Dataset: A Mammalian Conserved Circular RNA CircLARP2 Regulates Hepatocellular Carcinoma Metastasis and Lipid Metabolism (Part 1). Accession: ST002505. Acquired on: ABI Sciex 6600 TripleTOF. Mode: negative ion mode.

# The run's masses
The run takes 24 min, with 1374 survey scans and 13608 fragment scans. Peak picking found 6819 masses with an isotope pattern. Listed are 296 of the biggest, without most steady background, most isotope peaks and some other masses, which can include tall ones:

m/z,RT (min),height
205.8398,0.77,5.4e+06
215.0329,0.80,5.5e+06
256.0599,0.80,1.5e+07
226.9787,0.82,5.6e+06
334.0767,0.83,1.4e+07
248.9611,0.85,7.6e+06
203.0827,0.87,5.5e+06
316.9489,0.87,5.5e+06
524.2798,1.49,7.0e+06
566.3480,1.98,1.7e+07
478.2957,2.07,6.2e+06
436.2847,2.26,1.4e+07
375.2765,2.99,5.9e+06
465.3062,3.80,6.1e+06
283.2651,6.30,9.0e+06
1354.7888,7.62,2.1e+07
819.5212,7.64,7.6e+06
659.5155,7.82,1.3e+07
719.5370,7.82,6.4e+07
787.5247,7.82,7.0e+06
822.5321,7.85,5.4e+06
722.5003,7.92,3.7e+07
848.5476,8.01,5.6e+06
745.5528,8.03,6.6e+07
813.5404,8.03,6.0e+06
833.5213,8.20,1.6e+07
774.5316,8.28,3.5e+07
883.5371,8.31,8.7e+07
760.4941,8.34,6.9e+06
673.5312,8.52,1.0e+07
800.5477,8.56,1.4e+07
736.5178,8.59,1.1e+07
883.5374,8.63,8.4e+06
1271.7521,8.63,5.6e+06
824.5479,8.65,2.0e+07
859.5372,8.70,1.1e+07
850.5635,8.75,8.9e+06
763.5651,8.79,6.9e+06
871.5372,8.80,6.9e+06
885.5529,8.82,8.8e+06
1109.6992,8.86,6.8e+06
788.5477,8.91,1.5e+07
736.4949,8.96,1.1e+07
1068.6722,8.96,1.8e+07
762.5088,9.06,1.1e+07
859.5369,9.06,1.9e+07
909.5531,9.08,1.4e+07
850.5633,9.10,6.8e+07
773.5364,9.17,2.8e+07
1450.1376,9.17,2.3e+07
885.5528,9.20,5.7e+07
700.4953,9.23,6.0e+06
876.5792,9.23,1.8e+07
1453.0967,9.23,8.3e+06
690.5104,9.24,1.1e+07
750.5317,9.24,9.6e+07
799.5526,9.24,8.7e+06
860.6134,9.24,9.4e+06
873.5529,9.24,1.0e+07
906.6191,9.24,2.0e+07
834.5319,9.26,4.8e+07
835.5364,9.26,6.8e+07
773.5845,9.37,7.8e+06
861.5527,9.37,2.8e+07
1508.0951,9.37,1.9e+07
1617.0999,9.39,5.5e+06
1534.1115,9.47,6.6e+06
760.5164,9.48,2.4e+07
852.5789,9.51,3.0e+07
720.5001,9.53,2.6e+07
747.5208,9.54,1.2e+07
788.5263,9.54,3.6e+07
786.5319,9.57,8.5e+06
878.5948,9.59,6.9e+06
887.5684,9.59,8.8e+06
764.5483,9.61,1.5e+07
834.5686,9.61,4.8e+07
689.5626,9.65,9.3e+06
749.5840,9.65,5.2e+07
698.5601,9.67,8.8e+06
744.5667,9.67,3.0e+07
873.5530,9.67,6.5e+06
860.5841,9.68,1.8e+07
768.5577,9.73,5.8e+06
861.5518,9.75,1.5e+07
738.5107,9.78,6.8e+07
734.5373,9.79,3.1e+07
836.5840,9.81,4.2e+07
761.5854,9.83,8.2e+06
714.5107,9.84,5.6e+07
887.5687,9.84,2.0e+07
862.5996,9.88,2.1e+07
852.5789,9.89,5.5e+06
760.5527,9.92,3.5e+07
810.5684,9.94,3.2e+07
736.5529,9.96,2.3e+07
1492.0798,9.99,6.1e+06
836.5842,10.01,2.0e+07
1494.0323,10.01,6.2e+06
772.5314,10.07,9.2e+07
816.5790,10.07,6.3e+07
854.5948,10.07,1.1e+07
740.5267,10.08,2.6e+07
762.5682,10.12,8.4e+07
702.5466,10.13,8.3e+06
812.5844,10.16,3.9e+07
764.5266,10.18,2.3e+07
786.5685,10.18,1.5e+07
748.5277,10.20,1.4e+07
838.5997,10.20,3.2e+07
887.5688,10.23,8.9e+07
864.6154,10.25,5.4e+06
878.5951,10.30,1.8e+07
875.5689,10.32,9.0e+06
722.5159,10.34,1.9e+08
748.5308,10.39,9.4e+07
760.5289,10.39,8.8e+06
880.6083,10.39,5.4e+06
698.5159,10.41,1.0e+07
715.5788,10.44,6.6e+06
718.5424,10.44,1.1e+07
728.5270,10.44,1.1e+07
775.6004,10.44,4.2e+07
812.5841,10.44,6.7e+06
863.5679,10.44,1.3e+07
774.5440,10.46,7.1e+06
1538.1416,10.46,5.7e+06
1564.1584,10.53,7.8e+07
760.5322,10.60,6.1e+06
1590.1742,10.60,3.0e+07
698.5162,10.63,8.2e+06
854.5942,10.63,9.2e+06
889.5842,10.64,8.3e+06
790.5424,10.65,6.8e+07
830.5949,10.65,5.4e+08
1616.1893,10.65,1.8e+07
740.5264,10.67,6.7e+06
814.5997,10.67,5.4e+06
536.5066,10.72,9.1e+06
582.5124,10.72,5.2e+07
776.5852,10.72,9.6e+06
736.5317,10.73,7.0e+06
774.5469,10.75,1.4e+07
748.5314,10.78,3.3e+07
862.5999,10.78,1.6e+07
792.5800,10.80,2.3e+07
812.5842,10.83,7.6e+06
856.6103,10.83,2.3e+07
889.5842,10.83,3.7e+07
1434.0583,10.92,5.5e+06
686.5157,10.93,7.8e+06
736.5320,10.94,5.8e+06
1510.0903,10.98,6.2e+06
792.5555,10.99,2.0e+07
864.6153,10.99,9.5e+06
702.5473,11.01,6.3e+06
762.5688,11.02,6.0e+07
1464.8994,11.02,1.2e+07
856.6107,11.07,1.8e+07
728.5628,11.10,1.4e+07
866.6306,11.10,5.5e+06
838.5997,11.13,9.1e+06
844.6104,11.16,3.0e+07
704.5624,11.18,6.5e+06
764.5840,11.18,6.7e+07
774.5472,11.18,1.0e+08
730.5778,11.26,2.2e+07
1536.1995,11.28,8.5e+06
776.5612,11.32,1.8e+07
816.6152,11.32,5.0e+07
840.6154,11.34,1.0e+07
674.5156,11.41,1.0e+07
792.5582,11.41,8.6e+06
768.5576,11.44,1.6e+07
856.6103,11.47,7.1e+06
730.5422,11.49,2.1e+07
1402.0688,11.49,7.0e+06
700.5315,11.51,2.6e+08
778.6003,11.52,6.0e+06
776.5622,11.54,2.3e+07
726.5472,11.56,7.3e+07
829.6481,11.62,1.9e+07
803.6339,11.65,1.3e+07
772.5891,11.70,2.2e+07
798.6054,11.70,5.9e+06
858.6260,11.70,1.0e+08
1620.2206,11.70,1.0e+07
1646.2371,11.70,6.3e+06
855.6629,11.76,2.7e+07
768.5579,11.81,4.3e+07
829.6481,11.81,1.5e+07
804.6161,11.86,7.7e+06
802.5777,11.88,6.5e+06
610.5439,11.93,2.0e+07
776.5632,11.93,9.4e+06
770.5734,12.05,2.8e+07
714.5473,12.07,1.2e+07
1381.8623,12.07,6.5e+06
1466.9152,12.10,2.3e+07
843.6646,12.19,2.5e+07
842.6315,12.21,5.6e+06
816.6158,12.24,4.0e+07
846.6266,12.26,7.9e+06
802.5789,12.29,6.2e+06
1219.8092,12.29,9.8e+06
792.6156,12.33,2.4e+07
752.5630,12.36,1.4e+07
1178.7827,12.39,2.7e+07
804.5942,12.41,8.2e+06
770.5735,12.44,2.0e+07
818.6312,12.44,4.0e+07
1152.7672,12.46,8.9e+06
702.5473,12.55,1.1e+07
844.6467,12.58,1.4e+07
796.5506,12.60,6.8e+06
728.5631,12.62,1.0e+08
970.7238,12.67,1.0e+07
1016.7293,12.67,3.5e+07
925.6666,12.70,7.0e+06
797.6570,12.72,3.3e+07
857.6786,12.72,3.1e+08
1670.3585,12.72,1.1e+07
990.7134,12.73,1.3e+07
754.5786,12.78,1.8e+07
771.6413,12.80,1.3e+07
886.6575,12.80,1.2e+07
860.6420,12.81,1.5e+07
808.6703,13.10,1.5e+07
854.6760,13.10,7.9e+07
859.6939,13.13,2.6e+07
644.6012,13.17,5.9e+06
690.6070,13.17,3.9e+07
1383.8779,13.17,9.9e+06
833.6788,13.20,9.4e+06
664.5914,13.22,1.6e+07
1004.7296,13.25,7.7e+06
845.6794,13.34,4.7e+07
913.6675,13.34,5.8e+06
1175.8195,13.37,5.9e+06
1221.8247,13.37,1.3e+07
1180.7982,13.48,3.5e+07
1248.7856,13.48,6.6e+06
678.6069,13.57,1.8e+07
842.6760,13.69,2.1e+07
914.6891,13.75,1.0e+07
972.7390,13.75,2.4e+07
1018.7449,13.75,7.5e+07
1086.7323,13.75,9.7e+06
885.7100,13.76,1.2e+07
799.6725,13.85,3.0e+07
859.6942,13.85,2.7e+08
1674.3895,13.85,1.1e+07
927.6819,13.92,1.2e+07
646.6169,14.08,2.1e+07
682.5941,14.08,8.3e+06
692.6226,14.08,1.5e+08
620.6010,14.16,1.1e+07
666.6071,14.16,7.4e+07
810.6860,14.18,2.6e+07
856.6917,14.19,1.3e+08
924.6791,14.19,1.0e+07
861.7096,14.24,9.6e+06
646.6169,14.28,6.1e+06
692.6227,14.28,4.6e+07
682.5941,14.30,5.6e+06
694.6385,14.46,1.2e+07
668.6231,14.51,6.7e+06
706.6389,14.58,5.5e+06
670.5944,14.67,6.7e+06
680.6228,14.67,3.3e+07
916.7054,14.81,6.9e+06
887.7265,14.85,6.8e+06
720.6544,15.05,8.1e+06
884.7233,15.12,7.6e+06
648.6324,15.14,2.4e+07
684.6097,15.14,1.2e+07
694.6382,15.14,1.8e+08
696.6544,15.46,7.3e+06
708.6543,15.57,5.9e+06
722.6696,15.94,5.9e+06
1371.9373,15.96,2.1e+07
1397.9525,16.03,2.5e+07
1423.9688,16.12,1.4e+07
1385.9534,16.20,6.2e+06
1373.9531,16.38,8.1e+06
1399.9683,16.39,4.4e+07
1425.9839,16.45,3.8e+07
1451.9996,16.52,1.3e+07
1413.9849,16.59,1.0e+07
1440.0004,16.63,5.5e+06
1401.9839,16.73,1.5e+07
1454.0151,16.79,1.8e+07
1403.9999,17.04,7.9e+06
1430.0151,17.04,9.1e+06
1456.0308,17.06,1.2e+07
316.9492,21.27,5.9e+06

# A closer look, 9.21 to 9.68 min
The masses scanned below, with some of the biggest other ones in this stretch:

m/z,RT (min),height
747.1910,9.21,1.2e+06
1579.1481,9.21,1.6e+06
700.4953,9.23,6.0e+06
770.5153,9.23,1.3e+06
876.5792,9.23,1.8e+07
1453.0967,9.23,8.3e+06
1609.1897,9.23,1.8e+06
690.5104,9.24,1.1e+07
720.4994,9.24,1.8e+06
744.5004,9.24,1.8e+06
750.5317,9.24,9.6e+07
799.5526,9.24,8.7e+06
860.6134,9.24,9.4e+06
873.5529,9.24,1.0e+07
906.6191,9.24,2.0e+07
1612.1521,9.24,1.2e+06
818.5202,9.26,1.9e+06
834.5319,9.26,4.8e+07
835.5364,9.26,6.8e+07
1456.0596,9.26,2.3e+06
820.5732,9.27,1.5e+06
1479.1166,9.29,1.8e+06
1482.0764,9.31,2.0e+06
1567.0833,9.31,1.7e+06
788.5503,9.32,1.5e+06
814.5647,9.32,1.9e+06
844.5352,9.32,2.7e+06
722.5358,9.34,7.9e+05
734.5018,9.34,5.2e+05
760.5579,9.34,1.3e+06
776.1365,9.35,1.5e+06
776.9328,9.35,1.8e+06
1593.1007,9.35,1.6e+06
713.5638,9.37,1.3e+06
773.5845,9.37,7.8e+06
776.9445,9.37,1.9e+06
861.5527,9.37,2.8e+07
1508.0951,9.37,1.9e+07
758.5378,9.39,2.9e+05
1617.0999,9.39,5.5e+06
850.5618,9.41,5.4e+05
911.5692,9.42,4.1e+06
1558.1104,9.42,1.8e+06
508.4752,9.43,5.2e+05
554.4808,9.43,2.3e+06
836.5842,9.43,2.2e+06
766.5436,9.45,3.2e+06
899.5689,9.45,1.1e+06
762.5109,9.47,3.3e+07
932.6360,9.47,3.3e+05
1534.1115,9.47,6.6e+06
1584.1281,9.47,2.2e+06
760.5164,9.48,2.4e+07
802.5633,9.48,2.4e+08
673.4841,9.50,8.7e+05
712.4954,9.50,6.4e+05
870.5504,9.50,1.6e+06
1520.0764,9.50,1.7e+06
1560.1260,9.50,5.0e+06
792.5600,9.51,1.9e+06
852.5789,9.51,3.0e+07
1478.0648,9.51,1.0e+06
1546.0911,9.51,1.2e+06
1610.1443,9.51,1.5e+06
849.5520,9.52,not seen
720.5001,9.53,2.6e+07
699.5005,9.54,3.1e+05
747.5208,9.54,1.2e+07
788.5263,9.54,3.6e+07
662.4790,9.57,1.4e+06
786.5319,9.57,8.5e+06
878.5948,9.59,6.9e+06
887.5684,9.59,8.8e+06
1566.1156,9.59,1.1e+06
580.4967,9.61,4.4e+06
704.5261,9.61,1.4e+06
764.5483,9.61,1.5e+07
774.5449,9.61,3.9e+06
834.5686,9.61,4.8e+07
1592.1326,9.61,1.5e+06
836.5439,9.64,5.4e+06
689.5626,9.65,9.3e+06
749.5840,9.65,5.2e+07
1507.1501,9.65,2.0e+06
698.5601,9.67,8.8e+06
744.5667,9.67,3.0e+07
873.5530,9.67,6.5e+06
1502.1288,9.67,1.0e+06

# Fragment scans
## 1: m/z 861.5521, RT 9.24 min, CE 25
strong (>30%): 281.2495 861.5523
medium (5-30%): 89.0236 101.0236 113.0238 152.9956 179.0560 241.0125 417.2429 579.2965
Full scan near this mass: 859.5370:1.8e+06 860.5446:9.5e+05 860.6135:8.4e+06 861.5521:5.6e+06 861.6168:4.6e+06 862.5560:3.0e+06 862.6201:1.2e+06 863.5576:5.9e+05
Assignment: The fragments point to phosphatidylinositol: PI 18:1_18:1, C45H83O13P, [M-H]-. Double-bond positions are not determined.
Fragment ions: 113.0238 C5H5O3-; 152.9956 C3H6O5P-; 179.0560 C6H11O6-; 241.0125 C6H10O8P-; 281.2495 C18H33O2-; 417.2429 C21H38O6P-; 579.2965 C27H48O11P-; 861.5523 C45H82O13P- (precursor)

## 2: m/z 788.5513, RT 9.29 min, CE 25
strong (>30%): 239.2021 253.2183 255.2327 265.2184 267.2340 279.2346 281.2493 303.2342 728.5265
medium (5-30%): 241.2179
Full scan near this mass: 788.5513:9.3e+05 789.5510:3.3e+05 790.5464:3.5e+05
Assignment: Likely formula C41H78NO8P ([M+HCOO]-, ion C42H79NO10P-). Class: Glycerophospholipids.
Fragment ions: 239.2021 C15H27O2-; 241.2179 C15H29O2-; 253.2183 C16H29O2-; 265.2184 C17H29O2-; 267.2340 C17H31O2-; 279.2346 C18H31O2-; 281.2493 C18H33O2-; 303.2342 C20H31O2-; 728.5265 C40H75NO8P-

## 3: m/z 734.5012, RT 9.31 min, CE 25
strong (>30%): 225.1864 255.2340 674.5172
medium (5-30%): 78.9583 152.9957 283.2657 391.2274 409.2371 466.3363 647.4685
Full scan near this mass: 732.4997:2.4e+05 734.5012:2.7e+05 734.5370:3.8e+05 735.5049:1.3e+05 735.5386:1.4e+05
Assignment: Tentative composition C38H73NO10P-. Class: Glycerophospholipids. The spectrum may be mixed.
Fragment ions: 78.9583 O3P-; 152.9957 C3H6O5P-; 225.1864 C14H25O2-; 255.2340 C16H31O2-; 283.2657 C18H35O2-; 391.2274 C19H36O6P-; 409.2371 C19H38O7P-; 647.4685 C35H68O8P-

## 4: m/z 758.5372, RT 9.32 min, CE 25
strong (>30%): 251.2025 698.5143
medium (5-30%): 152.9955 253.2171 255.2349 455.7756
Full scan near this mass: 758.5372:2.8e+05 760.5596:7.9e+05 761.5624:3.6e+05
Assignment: Likely formula C40H76NO7P ([M+HCOO]-, ion C41H77NO9P-). Class: Glycerophospholipids.
Fragment ions: 152.9955 C3H6O5P-; 251.2025 C16H27O2-; 253.2171 C16H29O2-; 698.5143 C39H73NO7P-

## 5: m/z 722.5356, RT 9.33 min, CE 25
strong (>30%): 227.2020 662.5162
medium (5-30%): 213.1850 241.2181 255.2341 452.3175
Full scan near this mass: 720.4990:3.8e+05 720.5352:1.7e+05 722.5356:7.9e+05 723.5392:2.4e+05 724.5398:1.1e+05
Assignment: Likely formula C37H76NO7P ([M+HCOO]-, ion C38H77NO9P-). Class: Glycerophospholipids.
Fragment ions: 227.2020 C14H27O2-; 241.2181 C15H29O2-; 255.2341 C16H31O2-; 662.5162 C36H73NO7P-

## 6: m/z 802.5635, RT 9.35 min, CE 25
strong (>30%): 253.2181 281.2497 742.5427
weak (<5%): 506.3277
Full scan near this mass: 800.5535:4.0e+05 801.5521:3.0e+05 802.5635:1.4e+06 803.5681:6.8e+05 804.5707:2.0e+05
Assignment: Level 3: PC 16:1_18:1 | C42H80NO8P | [M+HCOO]-.
Fragment ions: 253.2181 C16H29O2-; 281.2497 C18H33O2-; 506.3277 C25H49NO7P-; 742.5427 C41H77NO8P-

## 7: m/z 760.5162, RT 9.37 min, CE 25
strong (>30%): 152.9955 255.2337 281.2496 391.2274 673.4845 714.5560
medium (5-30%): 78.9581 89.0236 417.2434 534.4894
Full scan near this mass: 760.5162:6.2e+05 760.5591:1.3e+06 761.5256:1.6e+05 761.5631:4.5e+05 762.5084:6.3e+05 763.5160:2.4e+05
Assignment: Likely formula C40H76NO10P ([M-H]-, ion C40H75NO10P-). Class: Glycerophospholipids.
Fragment ions: 152.9955 C3H6O5P-; 255.2337 C16H31O2-; 281.2496 C18H33O2-; 391.2274 C19H36O6P-; 417.2434 C21H38O6P-; 534.4894 C34H64NO3-; 673.4845 C37H70O8P-

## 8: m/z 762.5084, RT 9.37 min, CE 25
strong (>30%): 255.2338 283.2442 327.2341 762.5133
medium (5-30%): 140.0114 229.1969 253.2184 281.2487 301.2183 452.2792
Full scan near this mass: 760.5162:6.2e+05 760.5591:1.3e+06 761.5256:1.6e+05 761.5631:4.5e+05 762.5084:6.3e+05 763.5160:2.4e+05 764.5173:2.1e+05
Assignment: The fragments point to phosphatidylethanolamine: PE 16:0_22:6, C43H74NO8P, [M-H]-.
Fragment ions: 140.0114 C2H7NO4P-; 229.1969 C17H25-; 253.2184 C16H29O2-; 255.2338 C16H31O2-; 281.2487 C18H33O2-; 283.2442 C21H31-; 301.2183 C20H29O2-; 327.2341 C22H31O2-; 452.2792 C21H43NO7P-; 762.5133 C43H73NO8P- (precursor)

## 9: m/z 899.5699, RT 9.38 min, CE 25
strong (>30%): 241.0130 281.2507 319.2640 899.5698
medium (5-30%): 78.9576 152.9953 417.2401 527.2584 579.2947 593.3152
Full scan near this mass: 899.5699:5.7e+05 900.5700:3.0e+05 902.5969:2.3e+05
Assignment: PI 18:1_21:3, C48H85O13P, [M-H]-; phosphatidylinositol by its class-specific fragments. Double-bond positions are not determined.
Fragment ions: 241.0130 C6H10O8P-; 579.2947 C27H48O11P-; 899.5698 C48H84O13P- (precursor)

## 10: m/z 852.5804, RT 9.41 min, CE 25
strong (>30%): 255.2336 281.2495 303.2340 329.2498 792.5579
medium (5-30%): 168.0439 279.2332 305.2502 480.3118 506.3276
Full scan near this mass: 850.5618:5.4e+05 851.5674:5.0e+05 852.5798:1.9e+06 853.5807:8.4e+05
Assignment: [M+HCOO]- of PC 38:5, C46H82NO8P (rule-based lipid annotation).
Fragment ions: 168.0439 C4H11NO4P-; 255.2336 C16H31O2-; 279.2332 C18H31O2-; 281.2495 C18H33O2-; 303.2340 C20H31O2-; 305.2502 C20H33O2-; 329.2498 C22H33O2-; 480.3118 C23H47NO7P-; 506.3276 C25H49NO7P-; 792.5579 C45H79NO8P-

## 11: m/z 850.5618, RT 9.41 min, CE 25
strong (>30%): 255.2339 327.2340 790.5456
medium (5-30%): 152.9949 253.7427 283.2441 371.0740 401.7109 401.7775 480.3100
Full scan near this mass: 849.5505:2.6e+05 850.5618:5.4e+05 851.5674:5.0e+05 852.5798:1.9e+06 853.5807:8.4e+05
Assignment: phosphatidylcholine; PC 16:0_22:6; C46H80NO8P; [M+HCOO]-.
Fragment ions: 255.2339 C16H31O2-; 283.2441 C21H31-; 327.2340 C22H31O2-; 480.3100 C23H47NO7P-

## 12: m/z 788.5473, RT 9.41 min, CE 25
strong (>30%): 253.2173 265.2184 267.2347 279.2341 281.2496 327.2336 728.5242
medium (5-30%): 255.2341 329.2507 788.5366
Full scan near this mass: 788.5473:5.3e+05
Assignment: Level 3: PC 33:2 | C41H78NO8P | [M+HCOO]-.
Fragment ions: 253.2173 C16H29O2-; 255.2341 C16H31O2-; 265.2184 C17H29O2-; 267.2347 C17H31O2-; 279.2341 C18H31O2-; 281.2496 C18H33O2-; 327.2336 C22H31O2-; 728.5242 C40H75NO8P-

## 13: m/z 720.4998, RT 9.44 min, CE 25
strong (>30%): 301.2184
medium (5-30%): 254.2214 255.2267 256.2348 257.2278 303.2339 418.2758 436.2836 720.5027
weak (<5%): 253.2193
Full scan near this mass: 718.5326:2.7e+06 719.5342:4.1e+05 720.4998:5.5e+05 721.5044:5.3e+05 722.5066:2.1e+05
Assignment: Level 3: C41H72NO7P | [M-H]- | PE O-36:6 or isomer. Belongs to ether phosphatidylethanolamine.
Fragment ions: 257.2278 C19H29-; 301.2184 C20H29O2-; 303.2339 C20H31O2-; 436.2836 C21H43NO6P-; 720.5027 C41H71NO7P- (precursor)

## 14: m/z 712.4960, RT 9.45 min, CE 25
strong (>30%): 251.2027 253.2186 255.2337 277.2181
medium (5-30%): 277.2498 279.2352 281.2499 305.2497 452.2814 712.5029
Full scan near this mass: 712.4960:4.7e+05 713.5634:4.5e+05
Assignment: Level 3: PE 34:3 | C39H72NO8P | [M-H]-.
Fragment ions: 251.2027 C16H27O2-; 253.2186 C16H29O2-; 255.2337 C16H31O2-; 277.2181 C18H29O2-; 281.2499 C18H33O2-; 305.2497 C20H33O2-; 712.5029 C39H71NO8P- (precursor)

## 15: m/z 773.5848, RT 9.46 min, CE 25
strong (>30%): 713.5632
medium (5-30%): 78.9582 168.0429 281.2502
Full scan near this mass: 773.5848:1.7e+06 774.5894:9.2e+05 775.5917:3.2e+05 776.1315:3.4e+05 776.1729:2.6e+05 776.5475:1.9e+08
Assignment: SM 36:2;O2, C41H81N2O6P, [M+HCOO]-; sphingomyelin by its class-specific fragments.
Fragment ions: 168.0429 C4H11NO4P-; 281.2502 C18H33O2-; 713.5632 C40H78N2O6P-

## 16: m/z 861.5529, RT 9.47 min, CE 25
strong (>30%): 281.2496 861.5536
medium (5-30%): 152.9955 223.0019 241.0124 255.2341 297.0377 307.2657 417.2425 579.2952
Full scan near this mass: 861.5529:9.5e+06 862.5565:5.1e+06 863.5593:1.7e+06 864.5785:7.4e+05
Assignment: PI 18:1_18:1, C45H83O13P, [M-H]-; phosphatidylinositol by its class-specific fragments.
Fragment ions: 152.9955 C3H6O5P-; 223.0019 C6H8O7P-; 241.0124 C6H10O8P-; 255.2341 C16H31O2-; 281.2496 C18H33O2-; 307.2657 C20H35O2-; 417.2425 C21H38O6P-; 579.2952 C27H48O11P-; 861.5536 C45H82O13P- (precursor)

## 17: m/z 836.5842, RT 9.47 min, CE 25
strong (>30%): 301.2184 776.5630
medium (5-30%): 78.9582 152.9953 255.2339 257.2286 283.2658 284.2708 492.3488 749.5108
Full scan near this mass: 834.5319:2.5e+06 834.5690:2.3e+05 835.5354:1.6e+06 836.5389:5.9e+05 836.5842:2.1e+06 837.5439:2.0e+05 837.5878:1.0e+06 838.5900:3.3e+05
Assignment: Likely formula C46H82NO7P ([M+HCOO]-, ion C47H83NO9P-). Class: Glycerophospholipids.
Fragment ions: 255.2339 C16H31O2-; 257.2286 C19H29-; 283.2658 C18H35O2-; 301.2184 C20H29O2-; 492.3488 C25H51NO6P-; 776.5630 C45H79NO7P-

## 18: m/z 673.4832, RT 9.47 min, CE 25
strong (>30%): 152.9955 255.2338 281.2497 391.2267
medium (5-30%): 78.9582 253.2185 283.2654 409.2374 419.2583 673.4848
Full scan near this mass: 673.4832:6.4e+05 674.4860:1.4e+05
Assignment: PA 16:0_18:1, C37H71O8P, [M-H]-; phosphatidic acid by its class-specific fragments.
Fragment ions: 152.9955 C3H6O5P-; 253.2185 C16H29O2-; 255.2338 C16H31O2-; 281.2497 C18H33O2-; 283.2654 C18H35O2-; 391.2267 C19H36O6P-; 409.2374 C19H38O7P-; 419.2583 C21H40O6P-; 673.4848 C37H70O8P- (precursor)

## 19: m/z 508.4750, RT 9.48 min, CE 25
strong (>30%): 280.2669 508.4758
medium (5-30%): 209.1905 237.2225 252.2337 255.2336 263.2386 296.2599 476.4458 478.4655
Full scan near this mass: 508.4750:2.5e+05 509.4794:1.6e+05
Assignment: The ion is C32H62NO3-. Class: Sphingolipids.
Fragment ions: 237.2225 C16H29O-; 252.2337 C16H30NO-; 255.2336 C16H31O2-; 263.2386 C18H31O-; 296.2599 C18H34NO2-; 478.4655 C31H60NO2-; 508.4758 C32H62NO3- (precursor)

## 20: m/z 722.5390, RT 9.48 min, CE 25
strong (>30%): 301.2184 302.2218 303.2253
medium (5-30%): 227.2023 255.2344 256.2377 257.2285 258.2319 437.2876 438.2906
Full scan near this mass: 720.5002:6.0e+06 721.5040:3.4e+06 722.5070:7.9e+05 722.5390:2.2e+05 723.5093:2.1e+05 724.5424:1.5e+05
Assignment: Tentative composition C38H77NO9P-. A better scan would help confirm this. The spectrum may be mixed.
Fragment ions: 227.2023 C14H27O2-; 255.2344 C16H31O2-; 257.2285 C19H29-; 301.2184 C20H29O2-

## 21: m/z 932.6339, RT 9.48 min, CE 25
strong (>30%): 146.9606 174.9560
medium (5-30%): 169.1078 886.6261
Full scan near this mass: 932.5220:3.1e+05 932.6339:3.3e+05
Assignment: Tentative composition C49H90NO15-. A better scan would help confirm this. Some main peaks are unassigned, so the spectrum may be mixed.

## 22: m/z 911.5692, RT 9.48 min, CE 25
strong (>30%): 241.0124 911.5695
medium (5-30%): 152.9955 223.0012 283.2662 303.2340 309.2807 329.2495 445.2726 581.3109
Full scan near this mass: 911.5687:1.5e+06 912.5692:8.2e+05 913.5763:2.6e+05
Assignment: Lipid: PI 40:5 (C49H85O13P, [M-H]-).
Fragment ions: 152.9955 C3H6O5P-; 223.0012 C6H8O7P-; 241.0124 C6H10O8P-; 303.2340 C20H31O2-; 309.2807 C20H37O2-; 329.2495 C22H33O2-; 445.2726 C23H42O6P-; 581.3109 C27H50O11P-; 911.5695 C49H84O13P- (precursor)

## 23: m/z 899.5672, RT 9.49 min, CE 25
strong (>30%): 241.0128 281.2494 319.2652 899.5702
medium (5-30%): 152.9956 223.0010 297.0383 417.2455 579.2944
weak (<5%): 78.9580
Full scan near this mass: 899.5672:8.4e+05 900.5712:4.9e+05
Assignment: Lipid: PI 18:1_21:3 (C48H85O13P, [M-H]-).
Fragment ions: 152.9956 C3H6O5P-; 223.0010 C6H8O7P-; 241.0128 C6H10O8P-; 281.2494 C18H33O2-; 297.0383 C9H14O9P-; 319.2652 C21H35O2-; 417.2455 C28H33O3-; 579.2944 C27H48O11P-; 899.5702 C48H84O13P- (precursor)

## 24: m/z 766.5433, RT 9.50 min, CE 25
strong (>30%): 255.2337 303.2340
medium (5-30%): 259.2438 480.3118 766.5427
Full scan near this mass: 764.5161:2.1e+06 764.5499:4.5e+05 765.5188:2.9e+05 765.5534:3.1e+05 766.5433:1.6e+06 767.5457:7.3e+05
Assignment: The ion is C43H77NO8P-. Class: Glycerophospholipids.
Fragment ions: 255.2337 C16H31O2-; 259.2438 C19H31-; 303.2340 C20H31O2-; 480.3118 C23H47NO7P-; 766.5427 C43H77NO8P- (precursor)

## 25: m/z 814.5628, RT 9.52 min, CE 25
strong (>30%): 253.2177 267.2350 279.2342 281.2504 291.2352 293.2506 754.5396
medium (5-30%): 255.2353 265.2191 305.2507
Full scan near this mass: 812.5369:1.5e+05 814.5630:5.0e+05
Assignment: Level 3: PC 35:3 | C43H80NO8P | [M+HCOO]-. Sum composition; the individual chains are not resolved.
Fragment ions: 253.2177 C16H29O2-; 279.2342 C18H31O2-; 281.2504 C18H33O2-; 754.5396 C42H77NO8P-

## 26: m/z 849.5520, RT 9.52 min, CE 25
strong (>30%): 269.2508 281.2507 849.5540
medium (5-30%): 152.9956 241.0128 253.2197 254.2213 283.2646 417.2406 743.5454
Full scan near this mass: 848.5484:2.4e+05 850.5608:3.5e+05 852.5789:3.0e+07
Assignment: [M-H]- of PI 17:0_18:1, C44H83O13P (rule-based lipid annotation). Double-bond positions are not determined.
Fragment ions: 152.9956 C3H6O5P-; 241.0128 C6H10O8P-; 283.2646 C18H35O2-; 849.5540 C44H82O13P- (precursor)

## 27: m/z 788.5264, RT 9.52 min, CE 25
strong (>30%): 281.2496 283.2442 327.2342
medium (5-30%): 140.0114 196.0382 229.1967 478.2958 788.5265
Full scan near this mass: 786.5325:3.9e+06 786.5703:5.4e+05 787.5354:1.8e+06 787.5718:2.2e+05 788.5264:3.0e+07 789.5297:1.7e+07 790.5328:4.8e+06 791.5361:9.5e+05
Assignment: phosphatidylethanolamine; PE 18:1_22:6; C45H76NO8P; [M-H]-.
Fragment ions: 140.0114 C2H7NO4P-; 196.0382 C5H11NO5P-; 229.1967 C17H25-; 281.2496 C18H33O2-; 283.2442 C21H31-; 327.2342 C22H31O2-; 478.2958 C23H45NO7P-; 788.5265 C45H75NO8P- (precursor)

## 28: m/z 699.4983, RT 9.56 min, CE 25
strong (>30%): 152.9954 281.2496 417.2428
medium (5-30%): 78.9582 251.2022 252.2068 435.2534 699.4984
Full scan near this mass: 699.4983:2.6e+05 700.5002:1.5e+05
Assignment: Fragments are those of a phosphatidic acid. Mass fits PA 18:1_18:1, C39H73O8P, as [M-H]-.
Fragment ions: 152.9954 C3H6O5P-; 251.2022 C16H27O2-; 281.2496 C18H33O2-; 417.2428 C21H38O6P-; 435.2534 C21H40O7P-; 699.4984 C39H72O8P- (precursor)

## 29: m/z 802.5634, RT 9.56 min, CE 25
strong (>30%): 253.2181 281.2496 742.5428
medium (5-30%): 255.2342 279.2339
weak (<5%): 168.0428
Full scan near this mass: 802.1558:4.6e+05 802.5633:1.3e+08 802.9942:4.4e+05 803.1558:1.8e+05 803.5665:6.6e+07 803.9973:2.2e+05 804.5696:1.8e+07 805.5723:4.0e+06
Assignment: [M+HCOO]- of PC 16:1_18:1, C42H80NO8P (rule-based lipid annotation).
Fragment ions: 168.0428 C4H11NO4P-; 253.2181 C16H29O2-; 255.2342 C16H31O2-; 279.2339 C18H31O2-; 281.2496 C18H33O2-; 742.5428 C41H77NO8P-

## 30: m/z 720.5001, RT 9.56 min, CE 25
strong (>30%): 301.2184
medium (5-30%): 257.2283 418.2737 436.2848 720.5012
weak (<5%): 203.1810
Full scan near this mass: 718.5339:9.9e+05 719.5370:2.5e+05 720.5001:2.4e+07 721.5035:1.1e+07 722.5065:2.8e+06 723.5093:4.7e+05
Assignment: The ion is C41H71NO7P-. Class: Glycerophospholipids.
Fragment ions: 203.1810 C15H23-; 257.2283 C19H29-; 301.2184 C20H29O2-; 418.2737 C21H41NO5P-; 436.2848 C21H43NO6P-; 720.5012 C41H71NO7P- (precursor)

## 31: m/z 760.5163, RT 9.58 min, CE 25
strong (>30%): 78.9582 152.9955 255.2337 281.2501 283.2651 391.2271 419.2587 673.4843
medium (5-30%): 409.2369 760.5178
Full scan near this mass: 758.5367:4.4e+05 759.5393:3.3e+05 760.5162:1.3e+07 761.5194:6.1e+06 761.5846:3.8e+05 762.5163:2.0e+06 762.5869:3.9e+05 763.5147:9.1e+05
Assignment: phosphatidylserine; PS 34:1; C40H76NO10P; [M-H]-. Only the total of carbons and double bonds is known.
Fragment ions: 152.9955 C3H6O5P-; 255.2337 C16H31O2-; 281.2501 C18H33O2-; 283.2651 C18H35O2-; 391.2271 C19H36O6P-; 409.2369 C19H38O7P-; 419.2587 C21H40O6P-; 673.4843 C37H70O8P-; 760.5178 C40H75NO10P- (precursor)

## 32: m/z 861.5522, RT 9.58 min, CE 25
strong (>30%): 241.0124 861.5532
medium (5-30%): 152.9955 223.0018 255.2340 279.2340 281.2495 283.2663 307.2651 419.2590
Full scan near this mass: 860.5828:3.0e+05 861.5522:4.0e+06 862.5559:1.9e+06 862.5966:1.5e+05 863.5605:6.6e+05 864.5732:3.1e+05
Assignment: Level 3: PI 36:2 | C45H83O13P | [M-H]-.
Fragment ions: 152.9955 C3H6O5P-; 223.0018 C6H8O7P-; 241.0124 C6H10O8P-; 255.2340 C16H31O2-; 279.2340 C18H31O2-; 281.2495 C18H33O2-; 307.2651 C20H35O2-; 419.2590 C21H40O6P-; 861.5532 C45H82O13P- (precursor)

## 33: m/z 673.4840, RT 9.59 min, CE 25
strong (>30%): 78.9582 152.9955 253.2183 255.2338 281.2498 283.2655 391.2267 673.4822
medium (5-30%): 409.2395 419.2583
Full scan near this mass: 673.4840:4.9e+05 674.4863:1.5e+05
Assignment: Comes out with scan 31, which has this ion among its fragments, so it may be a piece broken off in the ion source. From this scan alone: Fragments are those of a phosphatidic acid. Mass fits PA 34:1, C37H71O8P, as [M-H]-.
Fragment ions: 152.9955 C3H6O5P-; 253.2183 C16H29O2-; 255.2338 C16H31O2-; 281.2498 C18H33O2-; 283.2655 C18H35O2-; 391.2267 C19H36O6P-; 419.2583 C21H40O6P-; 673.4822 C37H70O8P- (precursor)

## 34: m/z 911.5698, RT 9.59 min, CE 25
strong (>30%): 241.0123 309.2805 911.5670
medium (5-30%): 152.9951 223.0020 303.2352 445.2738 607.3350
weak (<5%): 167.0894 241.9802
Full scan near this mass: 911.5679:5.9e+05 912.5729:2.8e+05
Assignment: The fragments point to phosphatidylinositol: PI 20:1_20:4, C49H85O13P, [M-H]-.
Fragment ions: 223.0020 C6H8O7P-; 241.0123 C6H10O8P-; 309.2805 C20H37O2-; 445.2738 C23H42O6P-; 911.5670 C49H84O13P- (precursor)

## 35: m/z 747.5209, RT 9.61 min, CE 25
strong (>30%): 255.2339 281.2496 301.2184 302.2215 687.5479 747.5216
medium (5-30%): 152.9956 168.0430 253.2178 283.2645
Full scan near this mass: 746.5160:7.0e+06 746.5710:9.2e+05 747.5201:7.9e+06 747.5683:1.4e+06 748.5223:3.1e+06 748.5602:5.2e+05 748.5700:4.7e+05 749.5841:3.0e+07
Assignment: Level 3: PG 16:0_18:1 | C40H77O10P | [M-H]-.
Fragment ions: 152.9956 C3H6O5P-; 253.2178 C16H29O2-; 255.2339 C16H31O2-; 281.2496 C18H33O2-; 283.2645 C18H35O2-; 301.2184 C20H29O2-; 747.5216 C40H76O10P- (precursor)

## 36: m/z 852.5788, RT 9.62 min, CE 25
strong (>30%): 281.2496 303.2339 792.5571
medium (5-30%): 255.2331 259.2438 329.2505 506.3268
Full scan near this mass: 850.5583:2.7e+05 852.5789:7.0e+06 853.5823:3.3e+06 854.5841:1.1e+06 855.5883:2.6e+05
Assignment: Lipid: PC 18:1_20:4 (C46H82NO8P, [M+HCOO]-).
Fragment ions: 255.2331 C16H31O2-; 259.2438 C19H31-; 281.2496 C18H33O2-; 303.2339 C20H31O2-; 329.2505 C22H33O2-; 506.3268 C25H49NO7P-; 792.5571 C45H79NO8P-

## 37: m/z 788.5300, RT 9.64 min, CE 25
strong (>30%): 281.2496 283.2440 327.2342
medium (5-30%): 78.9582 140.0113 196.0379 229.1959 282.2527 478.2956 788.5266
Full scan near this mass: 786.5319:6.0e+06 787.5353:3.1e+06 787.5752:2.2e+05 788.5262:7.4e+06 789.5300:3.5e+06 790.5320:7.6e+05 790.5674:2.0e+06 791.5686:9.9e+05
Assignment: Likely formula C45H76NO8P ([M-H]-, ion C45H75NO8P-). Class: Glycerophospholipids.
Fragment ions: 140.0113 C2H7NO4P-; 196.0379 C5H11NO5P-; 229.1959 C17H25-; 281.2496 C18H33O2-; 283.2440 C21H31-; 327.2342 C22H31O2-; 478.2956 C23H45NO7P-; 788.5266 C45H75NO8P- (precursor)

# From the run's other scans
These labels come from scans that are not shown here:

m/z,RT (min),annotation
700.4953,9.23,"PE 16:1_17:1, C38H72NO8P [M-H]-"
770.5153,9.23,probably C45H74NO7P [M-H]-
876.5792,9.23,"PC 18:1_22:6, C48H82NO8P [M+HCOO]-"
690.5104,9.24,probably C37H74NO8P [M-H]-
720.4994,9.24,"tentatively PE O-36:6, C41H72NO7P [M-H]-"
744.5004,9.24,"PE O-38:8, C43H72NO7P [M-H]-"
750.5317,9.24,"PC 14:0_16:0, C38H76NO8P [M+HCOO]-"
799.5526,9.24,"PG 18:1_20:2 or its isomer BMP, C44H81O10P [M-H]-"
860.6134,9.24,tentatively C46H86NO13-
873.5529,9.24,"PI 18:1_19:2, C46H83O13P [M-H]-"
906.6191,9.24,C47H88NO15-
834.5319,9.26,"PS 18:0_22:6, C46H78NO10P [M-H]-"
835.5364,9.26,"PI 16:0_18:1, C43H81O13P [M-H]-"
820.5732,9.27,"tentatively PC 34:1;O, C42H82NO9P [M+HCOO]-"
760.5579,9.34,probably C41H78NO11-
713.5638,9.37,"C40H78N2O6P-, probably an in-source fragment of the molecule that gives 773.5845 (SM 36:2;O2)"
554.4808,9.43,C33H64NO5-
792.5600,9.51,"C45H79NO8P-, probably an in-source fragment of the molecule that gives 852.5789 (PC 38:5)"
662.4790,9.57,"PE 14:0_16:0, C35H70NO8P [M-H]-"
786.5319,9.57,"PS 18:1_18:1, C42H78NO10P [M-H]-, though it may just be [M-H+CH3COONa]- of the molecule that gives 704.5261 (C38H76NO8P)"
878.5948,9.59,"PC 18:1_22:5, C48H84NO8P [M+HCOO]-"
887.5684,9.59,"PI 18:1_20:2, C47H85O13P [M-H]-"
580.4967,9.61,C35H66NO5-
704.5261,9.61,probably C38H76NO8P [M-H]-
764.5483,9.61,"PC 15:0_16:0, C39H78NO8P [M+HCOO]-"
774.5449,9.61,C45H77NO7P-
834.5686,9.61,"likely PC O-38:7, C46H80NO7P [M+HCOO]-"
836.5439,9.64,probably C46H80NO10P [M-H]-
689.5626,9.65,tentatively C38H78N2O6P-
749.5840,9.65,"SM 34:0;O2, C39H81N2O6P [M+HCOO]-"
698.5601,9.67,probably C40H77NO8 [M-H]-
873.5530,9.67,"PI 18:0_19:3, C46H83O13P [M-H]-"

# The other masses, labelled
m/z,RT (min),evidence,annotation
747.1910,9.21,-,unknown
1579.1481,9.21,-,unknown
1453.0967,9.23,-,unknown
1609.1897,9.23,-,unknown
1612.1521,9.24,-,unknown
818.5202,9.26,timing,probably [M+HCOO+HCOONa]- of the molecule that gives 750.5317 (PC 14:0_16:0)
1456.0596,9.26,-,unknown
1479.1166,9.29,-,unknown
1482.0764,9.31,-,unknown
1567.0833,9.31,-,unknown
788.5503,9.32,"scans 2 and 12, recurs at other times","PC 33:2, C41H78NO8P [M+HCOO]- (perhaps background, or a peak's tail)"
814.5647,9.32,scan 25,"PC 35:3, C43H80NO8P [M+HCOO]-"
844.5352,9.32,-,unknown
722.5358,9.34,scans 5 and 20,probably C37H76NO7P [M+HCOO]-
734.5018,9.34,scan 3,tentatively C38H73NO10P- (the spectrum may be mixed)
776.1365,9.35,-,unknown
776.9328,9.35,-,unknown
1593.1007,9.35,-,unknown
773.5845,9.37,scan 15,"SM 36:2;O2, C41H81N2O6P [M+HCOO]-"
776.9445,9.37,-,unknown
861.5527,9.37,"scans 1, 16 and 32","PI 18:1_18:1, C45H83O13P [M-H]-"
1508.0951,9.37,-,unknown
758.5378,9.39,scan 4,probably C40H76NO7P [M+HCOO]-
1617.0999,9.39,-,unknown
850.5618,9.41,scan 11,"PC 16:0_22:6, C46H80NO8P [M+HCOO]-"
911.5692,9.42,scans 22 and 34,"PI 40:5, C49H85O13P [M-H]-"
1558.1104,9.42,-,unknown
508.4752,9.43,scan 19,C32H62NO3-
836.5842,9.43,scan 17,probably C46H82NO7P [M+HCOO]-
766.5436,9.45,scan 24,C43H77NO8P-
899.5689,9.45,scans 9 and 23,"PI 18:1_21:3, C48H85O13P [M-H]-"
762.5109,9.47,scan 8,"PE 16:0_22:6, C43H74NO8P [M-H]-"
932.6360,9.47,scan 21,tentatively C49H90NO15- (the spectrum may be mixed)
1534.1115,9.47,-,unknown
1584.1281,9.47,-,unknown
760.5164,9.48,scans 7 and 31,"PS 34:1, C40H76NO10P [M-H]-"
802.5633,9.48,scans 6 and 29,"PC 16:1_18:1, C42H80NO8P [M+HCOO]-"
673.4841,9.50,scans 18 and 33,"PA 16:0_18:1, C37H71O8P [M-H]-"
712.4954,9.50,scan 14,"PE 34:3, C39H72NO8P [M-H]-"
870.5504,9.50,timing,probably [M+HCOO+HCOONa]- of the molecule that gives 802.5633 (PC 16:1_18:1)
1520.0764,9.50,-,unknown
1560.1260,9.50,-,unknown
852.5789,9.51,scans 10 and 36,"PC 38:5, C46H82NO8P [M+HCOO]-"
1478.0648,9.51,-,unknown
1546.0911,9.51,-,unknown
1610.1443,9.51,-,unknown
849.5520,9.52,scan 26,"PI 17:0_18:1, C44H83O13P [M-H]- (not in the survey scan, so doubtful)"
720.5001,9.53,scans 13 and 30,"tentatively PE O-36:6 or an isomer, C41H72NO7P [M-H]-"
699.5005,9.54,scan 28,"PA 18:1_18:1, C39H73O8P [M-H]-"
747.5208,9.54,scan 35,"PG 16:0_18:1 or its isomer BMP, C40H77O10P [M-H]-"
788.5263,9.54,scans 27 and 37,"PE 18:1_22:6, C45H76NO8P [M-H]-"
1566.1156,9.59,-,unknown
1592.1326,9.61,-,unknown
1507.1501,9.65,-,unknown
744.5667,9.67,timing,probably [M+HCOO]- of the molecule that gives 698.5601 (C40H77NO8)
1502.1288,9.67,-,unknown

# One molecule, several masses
- At 9.24 min, 2 masses probably come from one molecule, PC 14:0_16:0 (C38H76NO8P): 750.5317 [M+HCOO]- and 818.5202 [M+HCOO+HCOONa]-.
- At 9.37 min, 2 masses probably come from one molecule, SM 36:2;O2 (C41H81N2O6P): 773.5845 [M+HCOO]- and 713.5638 fragment.
- At 9.48 min, 2 masses probably come from one molecule, PC 16:1_18:1 (C42H80NO8P): 802.5633 [M+HCOO]- and 870.5504 [M+HCOO+HCOONa]-.
- At 9.51 min, 2 masses probably come from one molecule, PC 38:5 (C46H82NO8P): 852.5789 [M+HCOO]- and 792.5600 fragment.
- At 9.67 min, 2 masses probably come from one molecule, C40H77NO8: 698.5601 [M-H]- and 744.5667 [M+HCOO]-.